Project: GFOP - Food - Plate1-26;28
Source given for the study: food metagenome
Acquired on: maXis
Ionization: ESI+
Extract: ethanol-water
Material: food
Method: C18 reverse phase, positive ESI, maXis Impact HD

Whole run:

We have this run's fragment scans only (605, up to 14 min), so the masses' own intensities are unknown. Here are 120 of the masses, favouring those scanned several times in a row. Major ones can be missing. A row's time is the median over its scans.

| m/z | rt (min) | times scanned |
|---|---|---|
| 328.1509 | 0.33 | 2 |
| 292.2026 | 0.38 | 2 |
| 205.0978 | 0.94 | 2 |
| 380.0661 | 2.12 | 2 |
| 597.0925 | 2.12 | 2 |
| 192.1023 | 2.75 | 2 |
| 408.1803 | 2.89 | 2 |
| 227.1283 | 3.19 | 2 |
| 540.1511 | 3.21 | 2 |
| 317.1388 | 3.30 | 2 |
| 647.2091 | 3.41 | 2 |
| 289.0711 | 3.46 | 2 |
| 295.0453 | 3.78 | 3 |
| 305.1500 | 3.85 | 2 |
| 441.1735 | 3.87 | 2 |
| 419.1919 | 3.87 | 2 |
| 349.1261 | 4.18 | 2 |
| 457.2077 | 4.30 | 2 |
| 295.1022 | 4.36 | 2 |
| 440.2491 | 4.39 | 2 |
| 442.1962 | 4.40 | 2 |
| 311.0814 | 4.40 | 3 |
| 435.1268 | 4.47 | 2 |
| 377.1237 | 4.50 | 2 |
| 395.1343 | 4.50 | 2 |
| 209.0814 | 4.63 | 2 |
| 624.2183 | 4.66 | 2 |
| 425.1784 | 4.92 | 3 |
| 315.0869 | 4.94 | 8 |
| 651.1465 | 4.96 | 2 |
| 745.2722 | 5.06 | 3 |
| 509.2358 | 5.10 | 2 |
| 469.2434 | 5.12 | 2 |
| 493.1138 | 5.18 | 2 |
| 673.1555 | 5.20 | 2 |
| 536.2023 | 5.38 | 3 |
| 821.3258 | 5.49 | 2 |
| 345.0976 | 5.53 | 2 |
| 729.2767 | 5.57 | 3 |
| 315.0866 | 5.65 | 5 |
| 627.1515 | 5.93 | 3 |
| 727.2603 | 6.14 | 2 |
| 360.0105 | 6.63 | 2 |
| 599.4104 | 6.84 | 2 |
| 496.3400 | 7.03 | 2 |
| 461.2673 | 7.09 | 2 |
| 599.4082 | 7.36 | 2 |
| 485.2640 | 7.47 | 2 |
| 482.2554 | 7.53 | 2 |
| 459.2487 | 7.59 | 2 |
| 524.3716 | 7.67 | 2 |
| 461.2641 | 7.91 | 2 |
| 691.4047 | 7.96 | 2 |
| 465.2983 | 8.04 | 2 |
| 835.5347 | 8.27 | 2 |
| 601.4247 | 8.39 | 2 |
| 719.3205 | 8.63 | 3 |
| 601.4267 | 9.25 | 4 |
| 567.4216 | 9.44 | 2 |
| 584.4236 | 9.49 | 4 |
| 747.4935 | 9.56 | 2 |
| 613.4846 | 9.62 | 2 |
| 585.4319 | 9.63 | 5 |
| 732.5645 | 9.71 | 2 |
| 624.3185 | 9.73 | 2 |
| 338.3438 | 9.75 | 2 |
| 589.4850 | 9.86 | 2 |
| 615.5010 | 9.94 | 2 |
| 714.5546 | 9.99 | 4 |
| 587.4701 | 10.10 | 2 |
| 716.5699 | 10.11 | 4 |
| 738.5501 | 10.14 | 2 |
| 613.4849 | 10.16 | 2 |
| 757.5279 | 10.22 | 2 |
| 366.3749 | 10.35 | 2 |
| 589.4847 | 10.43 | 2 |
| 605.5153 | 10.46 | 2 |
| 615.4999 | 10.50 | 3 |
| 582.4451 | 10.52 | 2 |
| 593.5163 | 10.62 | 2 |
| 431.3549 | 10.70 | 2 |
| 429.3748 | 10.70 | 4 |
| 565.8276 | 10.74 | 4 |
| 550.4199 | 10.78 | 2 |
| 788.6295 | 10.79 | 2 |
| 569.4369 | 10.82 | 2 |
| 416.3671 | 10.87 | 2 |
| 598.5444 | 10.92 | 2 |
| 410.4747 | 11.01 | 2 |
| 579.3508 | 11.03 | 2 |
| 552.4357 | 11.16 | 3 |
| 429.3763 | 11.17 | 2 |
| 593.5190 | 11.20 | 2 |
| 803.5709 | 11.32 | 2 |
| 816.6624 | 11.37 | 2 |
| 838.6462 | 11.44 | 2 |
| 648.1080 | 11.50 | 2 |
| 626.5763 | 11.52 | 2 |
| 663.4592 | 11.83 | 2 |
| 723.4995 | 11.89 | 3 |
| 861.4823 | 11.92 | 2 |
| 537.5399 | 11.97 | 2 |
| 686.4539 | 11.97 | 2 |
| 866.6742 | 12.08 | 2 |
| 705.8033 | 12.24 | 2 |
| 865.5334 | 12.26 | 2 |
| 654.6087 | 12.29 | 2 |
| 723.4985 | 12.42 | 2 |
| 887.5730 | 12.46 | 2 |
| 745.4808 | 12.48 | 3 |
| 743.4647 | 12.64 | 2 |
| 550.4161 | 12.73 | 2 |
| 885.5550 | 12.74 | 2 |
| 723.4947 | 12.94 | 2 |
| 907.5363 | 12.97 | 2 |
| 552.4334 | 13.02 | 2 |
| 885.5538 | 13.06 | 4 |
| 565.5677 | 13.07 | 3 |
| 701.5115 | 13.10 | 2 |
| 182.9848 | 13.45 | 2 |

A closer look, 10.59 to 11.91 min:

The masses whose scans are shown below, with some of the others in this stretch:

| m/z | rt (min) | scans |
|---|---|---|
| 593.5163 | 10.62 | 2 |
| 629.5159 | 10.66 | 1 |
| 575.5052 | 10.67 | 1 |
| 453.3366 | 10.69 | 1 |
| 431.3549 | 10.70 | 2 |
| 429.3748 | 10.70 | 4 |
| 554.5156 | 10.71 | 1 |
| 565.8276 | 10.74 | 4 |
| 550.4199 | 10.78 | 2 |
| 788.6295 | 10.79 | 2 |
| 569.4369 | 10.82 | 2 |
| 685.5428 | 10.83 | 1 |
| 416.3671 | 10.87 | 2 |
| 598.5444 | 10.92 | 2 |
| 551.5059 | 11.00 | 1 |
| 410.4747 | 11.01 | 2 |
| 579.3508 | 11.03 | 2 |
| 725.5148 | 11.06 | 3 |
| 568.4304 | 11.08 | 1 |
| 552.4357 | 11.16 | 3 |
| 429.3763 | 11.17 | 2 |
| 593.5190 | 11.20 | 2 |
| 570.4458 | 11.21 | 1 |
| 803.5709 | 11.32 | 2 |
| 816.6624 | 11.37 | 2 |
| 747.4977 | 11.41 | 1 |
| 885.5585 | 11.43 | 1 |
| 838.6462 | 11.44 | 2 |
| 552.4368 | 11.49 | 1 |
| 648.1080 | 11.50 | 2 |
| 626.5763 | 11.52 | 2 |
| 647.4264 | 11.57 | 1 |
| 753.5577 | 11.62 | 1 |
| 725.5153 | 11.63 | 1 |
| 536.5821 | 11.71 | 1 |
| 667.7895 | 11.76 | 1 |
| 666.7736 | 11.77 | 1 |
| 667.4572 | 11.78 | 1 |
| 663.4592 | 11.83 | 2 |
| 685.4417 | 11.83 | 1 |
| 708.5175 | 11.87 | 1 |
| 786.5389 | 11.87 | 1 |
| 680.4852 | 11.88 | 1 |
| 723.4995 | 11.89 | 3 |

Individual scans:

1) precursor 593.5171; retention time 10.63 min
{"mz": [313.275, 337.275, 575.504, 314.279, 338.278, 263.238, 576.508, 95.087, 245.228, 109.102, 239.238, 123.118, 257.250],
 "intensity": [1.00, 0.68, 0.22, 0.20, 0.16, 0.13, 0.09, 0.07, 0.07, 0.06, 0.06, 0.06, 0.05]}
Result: The ion is C37H69O5+.

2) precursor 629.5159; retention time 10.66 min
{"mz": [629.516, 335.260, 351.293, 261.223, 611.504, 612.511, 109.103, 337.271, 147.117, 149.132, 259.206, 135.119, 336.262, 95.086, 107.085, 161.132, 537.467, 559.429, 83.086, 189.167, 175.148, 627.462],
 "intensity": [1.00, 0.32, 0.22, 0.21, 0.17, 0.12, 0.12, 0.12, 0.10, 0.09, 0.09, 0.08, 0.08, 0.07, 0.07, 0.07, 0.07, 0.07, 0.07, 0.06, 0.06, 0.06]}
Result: Tentative composition C40H69O5+.

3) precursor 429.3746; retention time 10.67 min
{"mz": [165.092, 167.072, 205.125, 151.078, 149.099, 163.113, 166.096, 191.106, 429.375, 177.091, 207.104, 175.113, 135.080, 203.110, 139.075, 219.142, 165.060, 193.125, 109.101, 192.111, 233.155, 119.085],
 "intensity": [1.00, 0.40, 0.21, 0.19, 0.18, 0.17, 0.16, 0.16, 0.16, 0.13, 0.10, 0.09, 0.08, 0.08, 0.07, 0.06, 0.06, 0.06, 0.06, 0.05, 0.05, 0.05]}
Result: Tentative composition C29H49O2+. A better scan would help confirm this.

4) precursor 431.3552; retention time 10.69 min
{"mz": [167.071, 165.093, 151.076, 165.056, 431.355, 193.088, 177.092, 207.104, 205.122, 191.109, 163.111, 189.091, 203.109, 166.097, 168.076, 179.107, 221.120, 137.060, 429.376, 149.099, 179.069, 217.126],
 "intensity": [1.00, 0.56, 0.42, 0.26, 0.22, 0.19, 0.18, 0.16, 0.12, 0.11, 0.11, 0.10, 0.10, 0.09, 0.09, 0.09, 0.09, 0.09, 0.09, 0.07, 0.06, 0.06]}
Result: By mass alone: 167.071 C9H11O3+, 137.060 C8H9O2+.

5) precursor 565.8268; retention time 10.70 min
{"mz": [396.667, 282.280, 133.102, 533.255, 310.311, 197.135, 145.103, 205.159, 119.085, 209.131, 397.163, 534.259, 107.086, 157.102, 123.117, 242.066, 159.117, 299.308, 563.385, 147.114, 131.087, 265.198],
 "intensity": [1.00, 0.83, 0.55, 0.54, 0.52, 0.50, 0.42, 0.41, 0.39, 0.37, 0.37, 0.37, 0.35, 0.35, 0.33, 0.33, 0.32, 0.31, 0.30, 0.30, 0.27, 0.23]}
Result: By mass alone: 159.117 C12H15+, 133.102 C10H13+, 123.117 C9H15+.

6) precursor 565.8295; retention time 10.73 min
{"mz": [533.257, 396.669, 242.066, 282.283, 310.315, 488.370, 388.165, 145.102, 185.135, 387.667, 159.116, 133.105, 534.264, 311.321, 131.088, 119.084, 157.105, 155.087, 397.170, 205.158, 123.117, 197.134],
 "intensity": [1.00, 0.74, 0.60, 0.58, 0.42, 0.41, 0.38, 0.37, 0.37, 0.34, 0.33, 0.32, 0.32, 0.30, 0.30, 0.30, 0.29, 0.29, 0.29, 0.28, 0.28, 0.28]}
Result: By mass alone: 145.102 C11H13+, 123.117 C9H15+.

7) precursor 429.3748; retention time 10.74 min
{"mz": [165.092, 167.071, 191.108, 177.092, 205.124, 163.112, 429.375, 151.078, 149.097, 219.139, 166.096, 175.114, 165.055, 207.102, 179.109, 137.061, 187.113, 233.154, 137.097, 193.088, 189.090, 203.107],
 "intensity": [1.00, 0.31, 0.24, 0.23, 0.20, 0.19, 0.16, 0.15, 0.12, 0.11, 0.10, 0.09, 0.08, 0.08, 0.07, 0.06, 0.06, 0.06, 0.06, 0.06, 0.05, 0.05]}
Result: Tentative composition C29H49O2+. A better scan would help confirm this.
Candidates for C29H48O2 [M+H]+, with the chance of each:
C=C(C)CCCC(C)CCCC(C)CCCC1(C)CCc2c(C)c(O)c(C)c(C)c2O1: 28%
none of these: 72%
Fragment ions:
m/z 137.097 C9H13O+
m/z 149.097 C10H13O+
m/z 163.112 C11H15O+
m/z 165.092 C10H13O2+
m/z 177.092 C11H13O2+
m/z 203.107 C13H15O2+
m/z 219.139 C14H19O2+
m/z 233.154 C15H21O2+
m/z 429.375 C29H49O2+ (precursor)

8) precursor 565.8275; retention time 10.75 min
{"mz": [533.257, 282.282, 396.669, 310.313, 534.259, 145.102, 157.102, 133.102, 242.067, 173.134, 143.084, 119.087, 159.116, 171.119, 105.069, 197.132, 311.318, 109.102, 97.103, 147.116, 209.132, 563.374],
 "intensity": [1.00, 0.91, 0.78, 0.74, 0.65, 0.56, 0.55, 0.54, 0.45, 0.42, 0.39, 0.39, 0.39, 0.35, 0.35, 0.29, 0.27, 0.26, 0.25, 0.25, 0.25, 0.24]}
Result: By mass alone: 145.102 C11H13+.

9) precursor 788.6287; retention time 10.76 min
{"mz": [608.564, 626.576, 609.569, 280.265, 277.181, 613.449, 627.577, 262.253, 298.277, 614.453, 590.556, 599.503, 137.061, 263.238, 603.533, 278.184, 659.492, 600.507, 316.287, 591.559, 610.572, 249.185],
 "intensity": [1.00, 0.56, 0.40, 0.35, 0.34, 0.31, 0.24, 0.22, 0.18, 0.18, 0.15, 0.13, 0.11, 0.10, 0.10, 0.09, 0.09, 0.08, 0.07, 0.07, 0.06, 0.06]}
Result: Neutral losses: C6H10O5 to 626.576, C6H12O6 to 608.564.

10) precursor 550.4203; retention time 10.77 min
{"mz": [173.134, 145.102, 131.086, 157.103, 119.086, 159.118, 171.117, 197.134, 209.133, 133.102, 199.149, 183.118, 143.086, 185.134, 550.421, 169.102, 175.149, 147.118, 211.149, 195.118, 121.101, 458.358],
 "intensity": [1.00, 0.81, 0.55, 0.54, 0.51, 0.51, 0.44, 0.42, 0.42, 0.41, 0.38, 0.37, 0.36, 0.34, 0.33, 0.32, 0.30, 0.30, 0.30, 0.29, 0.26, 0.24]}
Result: By mass alone: 171.117 C13H15+, 145.102 C11H13+, 121.101 C9H13+, 119.086 C9H11+.

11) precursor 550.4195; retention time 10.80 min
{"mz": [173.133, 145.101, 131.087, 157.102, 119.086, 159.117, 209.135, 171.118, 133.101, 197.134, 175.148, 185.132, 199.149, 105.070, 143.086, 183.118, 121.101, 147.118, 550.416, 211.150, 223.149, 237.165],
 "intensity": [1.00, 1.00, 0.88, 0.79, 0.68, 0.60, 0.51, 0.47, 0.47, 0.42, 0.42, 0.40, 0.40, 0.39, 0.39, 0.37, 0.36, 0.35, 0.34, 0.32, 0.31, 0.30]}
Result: By mass alone: 159.117 C12H15+, 145.101 C11H13+, 143.086 C11H11+, 133.101 C10H13+, 121.101 C9H13+, 119.086 C9H11+, 105.070 C8H9+.

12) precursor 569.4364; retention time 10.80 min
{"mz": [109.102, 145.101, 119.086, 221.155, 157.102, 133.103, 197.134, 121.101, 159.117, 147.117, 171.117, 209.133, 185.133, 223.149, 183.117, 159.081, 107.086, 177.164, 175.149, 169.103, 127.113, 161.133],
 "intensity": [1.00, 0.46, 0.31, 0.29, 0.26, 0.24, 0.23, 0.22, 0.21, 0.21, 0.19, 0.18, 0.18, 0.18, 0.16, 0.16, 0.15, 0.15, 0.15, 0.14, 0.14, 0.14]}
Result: Likely formula C40H56O2 ([M+H]+, ion C40H57O2+). Likely class: Prenol lipids.
Fragment ions:
m/z 107.086 C8H11+
m/z 109.102 C8H13+
m/z 119.086 C9H11+
m/z 121.101 C9H13+
m/z 127.113 C8H15O+
m/z 145.101 C11H13+
m/z 147.117 C11H15+
m/z 157.102 C12H13+
m/z 159.081 C11H11O+
m/z 159.117 C12H15+
m/z 161.133 C12H17+
m/z 171.117 C13H15+
m/z 175.149 C13H19+
m/z 177.164 C13H21+
m/z 183.117 C14H15+
m/z 185.133 C14H17+
m/z 209.133 C16H17+
m/z 221.155 C14H21O2+

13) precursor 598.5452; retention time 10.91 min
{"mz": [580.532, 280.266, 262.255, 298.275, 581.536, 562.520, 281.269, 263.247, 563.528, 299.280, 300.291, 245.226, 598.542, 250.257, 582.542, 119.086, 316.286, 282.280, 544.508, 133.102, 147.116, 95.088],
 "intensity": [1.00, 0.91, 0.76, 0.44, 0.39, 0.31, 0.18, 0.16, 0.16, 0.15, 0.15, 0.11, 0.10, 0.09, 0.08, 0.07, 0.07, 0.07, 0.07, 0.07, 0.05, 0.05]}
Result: By mass alone: 133.102 C10H13+, 119.086 C9H11+.

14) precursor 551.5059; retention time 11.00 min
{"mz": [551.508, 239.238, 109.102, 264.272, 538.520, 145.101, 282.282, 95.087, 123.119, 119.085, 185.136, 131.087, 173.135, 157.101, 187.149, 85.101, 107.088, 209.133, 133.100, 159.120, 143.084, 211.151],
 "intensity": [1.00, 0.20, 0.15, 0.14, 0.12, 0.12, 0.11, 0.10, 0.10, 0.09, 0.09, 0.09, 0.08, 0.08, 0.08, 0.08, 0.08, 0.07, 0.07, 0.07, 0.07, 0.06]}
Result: Tentative composition C36H63N4+.

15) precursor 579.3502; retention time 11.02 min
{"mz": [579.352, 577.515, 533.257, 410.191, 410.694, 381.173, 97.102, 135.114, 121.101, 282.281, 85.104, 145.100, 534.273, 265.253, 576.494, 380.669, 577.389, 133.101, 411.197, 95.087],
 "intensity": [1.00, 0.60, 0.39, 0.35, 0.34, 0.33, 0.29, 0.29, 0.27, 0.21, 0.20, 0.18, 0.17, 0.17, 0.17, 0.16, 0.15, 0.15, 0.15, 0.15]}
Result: By mass alone: 133.101 C10H13+, 121.101 C9H13+.

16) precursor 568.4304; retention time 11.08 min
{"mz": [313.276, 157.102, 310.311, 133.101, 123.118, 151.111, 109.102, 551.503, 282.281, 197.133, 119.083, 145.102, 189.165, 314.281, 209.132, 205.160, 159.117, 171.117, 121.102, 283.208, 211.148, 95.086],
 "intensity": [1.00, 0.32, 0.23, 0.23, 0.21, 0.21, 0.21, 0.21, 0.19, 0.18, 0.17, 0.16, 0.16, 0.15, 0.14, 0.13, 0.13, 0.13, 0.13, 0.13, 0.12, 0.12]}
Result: By mass alone: 171.117 C13H15+, 159.117 C12H15+, 133.101 C10H13+, 109.102 C8H13+, 95.086 C7H11+.

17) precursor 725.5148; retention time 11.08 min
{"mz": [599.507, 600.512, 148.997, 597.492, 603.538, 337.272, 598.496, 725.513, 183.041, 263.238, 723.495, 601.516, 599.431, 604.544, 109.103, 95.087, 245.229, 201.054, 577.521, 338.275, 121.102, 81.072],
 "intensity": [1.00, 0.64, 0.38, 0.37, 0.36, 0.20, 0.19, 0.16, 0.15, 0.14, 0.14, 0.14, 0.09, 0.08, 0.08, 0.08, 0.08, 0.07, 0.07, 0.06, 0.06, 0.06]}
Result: The ion is C41H74O8P+. A better scan would help confirm this.

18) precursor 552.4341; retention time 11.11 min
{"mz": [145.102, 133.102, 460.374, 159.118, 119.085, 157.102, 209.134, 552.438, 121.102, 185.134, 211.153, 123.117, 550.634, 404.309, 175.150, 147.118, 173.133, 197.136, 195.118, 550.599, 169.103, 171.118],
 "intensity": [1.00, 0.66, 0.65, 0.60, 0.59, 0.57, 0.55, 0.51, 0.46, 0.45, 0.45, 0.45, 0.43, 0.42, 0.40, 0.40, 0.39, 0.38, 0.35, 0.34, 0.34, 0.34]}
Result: By mass alone: 157.102 C12H13+, 145.102 C11H13+, 123.117 C9H15+, 119.085 C9H11+.

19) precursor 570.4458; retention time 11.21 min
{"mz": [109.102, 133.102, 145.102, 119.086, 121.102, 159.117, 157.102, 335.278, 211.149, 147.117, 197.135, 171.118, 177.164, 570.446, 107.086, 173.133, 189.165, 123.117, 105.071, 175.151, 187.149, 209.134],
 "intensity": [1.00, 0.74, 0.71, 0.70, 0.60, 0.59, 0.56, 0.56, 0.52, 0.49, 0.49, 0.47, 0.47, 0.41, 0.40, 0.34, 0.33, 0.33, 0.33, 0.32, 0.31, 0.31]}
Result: By mass alone: 173.133 C13H17+, 159.117 C12H15+, 145.102 C11H13+, 123.117 C9H15+, 119.086 C9H11+.

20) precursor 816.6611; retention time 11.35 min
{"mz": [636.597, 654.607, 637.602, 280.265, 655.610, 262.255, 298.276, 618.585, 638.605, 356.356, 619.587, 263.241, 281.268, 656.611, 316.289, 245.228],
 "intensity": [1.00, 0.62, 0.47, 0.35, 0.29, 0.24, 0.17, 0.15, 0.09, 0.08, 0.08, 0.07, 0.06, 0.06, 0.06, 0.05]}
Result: Neutral losses: C6H10O5 to 654.607, C6H12O6 to 636.597.

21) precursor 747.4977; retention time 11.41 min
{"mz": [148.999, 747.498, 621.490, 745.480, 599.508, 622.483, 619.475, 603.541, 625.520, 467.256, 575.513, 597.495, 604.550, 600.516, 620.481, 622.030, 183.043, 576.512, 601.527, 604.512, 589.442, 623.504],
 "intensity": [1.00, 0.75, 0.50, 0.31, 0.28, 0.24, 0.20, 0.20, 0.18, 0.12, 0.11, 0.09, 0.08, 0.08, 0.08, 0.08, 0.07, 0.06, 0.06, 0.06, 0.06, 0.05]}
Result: Tentative composition C41H73NaO8P+. This ion alone may not settle the call.

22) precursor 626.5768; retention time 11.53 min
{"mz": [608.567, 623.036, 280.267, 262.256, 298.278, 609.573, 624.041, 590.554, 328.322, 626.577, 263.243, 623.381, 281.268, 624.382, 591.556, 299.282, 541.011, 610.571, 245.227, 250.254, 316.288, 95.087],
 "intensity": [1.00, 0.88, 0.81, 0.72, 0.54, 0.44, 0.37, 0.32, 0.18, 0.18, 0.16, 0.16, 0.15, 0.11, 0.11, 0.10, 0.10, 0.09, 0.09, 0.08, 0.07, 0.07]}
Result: Neutral losses: H2O to 608.567, 2 H2O to 590.554.

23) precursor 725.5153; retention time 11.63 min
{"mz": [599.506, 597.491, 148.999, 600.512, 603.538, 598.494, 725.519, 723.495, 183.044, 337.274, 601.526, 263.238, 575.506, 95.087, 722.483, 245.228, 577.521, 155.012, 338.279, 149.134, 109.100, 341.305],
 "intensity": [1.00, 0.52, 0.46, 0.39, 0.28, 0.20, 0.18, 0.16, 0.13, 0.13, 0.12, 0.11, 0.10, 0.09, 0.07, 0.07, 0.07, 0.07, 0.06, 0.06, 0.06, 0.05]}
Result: [M+H]+ of C41H73O8P; a weak lead is CCCCCC=CCC=CCCCCCCCC(=O)OCC(COP(=O)(O)OCC)OC(=O)CCCCCCCC=CCC=CCCCCC or something close to it. Likely class: Glycerophospholipids.
Fragment ions:
m/z 183.044 C12H7O2+
m/z 263.238 C18H31O+
m/z 337.274 C21H37O3+
m/z 341.305 C21H41O3+
m/z 577.521 C37H69O4+
m/z 599.506 C39H67O4+
m/z 600.512 C39H68O4+•
m/z 725.519 C41H74O8P+ (precursor)

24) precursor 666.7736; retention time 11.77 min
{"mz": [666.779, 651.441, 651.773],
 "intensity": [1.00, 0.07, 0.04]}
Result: Reads as inorganic or metal-containing ion. A better scan would help confirm this.

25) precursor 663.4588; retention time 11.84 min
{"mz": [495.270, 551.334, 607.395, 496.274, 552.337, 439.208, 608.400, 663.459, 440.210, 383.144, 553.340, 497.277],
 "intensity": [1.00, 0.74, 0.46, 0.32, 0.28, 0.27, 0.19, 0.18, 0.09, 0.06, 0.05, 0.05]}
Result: Neutral losses: C4H8 to 607.395. Ranked ion formulas (unconfirmed): C37H63N2O8+, score 0.37.

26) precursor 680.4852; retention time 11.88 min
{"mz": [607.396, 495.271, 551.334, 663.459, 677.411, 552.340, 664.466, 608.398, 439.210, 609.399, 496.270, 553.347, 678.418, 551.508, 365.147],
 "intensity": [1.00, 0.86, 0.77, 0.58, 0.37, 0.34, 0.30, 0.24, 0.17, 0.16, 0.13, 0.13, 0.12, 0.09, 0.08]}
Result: Neutral losses: NH3 to 663.459. Ranked ion formulas (unconfirmed): C37H66N3O8+, score 0.59. Assuming C37H66N3O8+: fragment formulas: 663.459 C37H63N2O8+, 607.396 C33H55N2O8+, 551.334 C29H47N2O8+, 495.271 C25H39N2O8+.

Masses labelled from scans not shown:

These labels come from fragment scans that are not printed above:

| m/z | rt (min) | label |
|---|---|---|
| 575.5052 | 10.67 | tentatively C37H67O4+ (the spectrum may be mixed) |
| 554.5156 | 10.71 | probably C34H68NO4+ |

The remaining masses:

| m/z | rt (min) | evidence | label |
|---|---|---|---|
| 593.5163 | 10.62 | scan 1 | probably C37H69O5+ |
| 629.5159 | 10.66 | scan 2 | tentatively C40H69O5+ |
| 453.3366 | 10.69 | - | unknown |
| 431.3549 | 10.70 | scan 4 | unknown |
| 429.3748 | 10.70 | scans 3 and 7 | tentatively C29H49O2+ |
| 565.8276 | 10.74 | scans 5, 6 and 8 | unknown |
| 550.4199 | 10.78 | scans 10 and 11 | unknown |
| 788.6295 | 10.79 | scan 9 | unknown |
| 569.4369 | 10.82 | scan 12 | probably C40H56O2 [M+H]+ |
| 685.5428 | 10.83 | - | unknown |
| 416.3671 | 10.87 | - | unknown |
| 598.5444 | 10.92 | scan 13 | unknown |
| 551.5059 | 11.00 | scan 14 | tentatively C36H63N4+ |
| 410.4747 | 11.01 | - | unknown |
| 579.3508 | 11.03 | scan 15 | unknown |
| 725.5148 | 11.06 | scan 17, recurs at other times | probably C41H74O8P+ (perhaps background, or a peak's tail) |
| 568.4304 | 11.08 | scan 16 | unknown |
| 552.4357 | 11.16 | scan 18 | unknown |
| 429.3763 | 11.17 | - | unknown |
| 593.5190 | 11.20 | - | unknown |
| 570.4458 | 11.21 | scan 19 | unknown |
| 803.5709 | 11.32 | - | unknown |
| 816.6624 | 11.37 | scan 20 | unknown |
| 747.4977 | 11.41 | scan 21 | tentatively C41H73NaO8P+ |
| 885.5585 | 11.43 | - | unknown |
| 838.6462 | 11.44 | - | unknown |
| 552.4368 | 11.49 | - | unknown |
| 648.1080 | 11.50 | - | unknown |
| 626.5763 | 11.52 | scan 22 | unknown |
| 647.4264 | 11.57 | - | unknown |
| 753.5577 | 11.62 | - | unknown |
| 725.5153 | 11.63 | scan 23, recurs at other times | tentatively CCCCCC=CCC=CCCCCCCCC(=O)OCC(COP(=O)(O)OCC)OC(=O)CCCCCCCC=CCC=CCCCCC or an isomer, C41H73O8P [M+H]+ (perhaps background, or a peak's tail) |
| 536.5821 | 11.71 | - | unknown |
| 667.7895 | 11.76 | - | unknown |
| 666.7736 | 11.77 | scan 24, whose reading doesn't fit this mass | unknown |
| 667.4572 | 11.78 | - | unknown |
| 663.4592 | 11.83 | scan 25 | unknown |
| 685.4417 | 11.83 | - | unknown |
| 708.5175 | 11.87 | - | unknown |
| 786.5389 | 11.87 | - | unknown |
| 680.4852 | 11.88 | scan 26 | unknown |
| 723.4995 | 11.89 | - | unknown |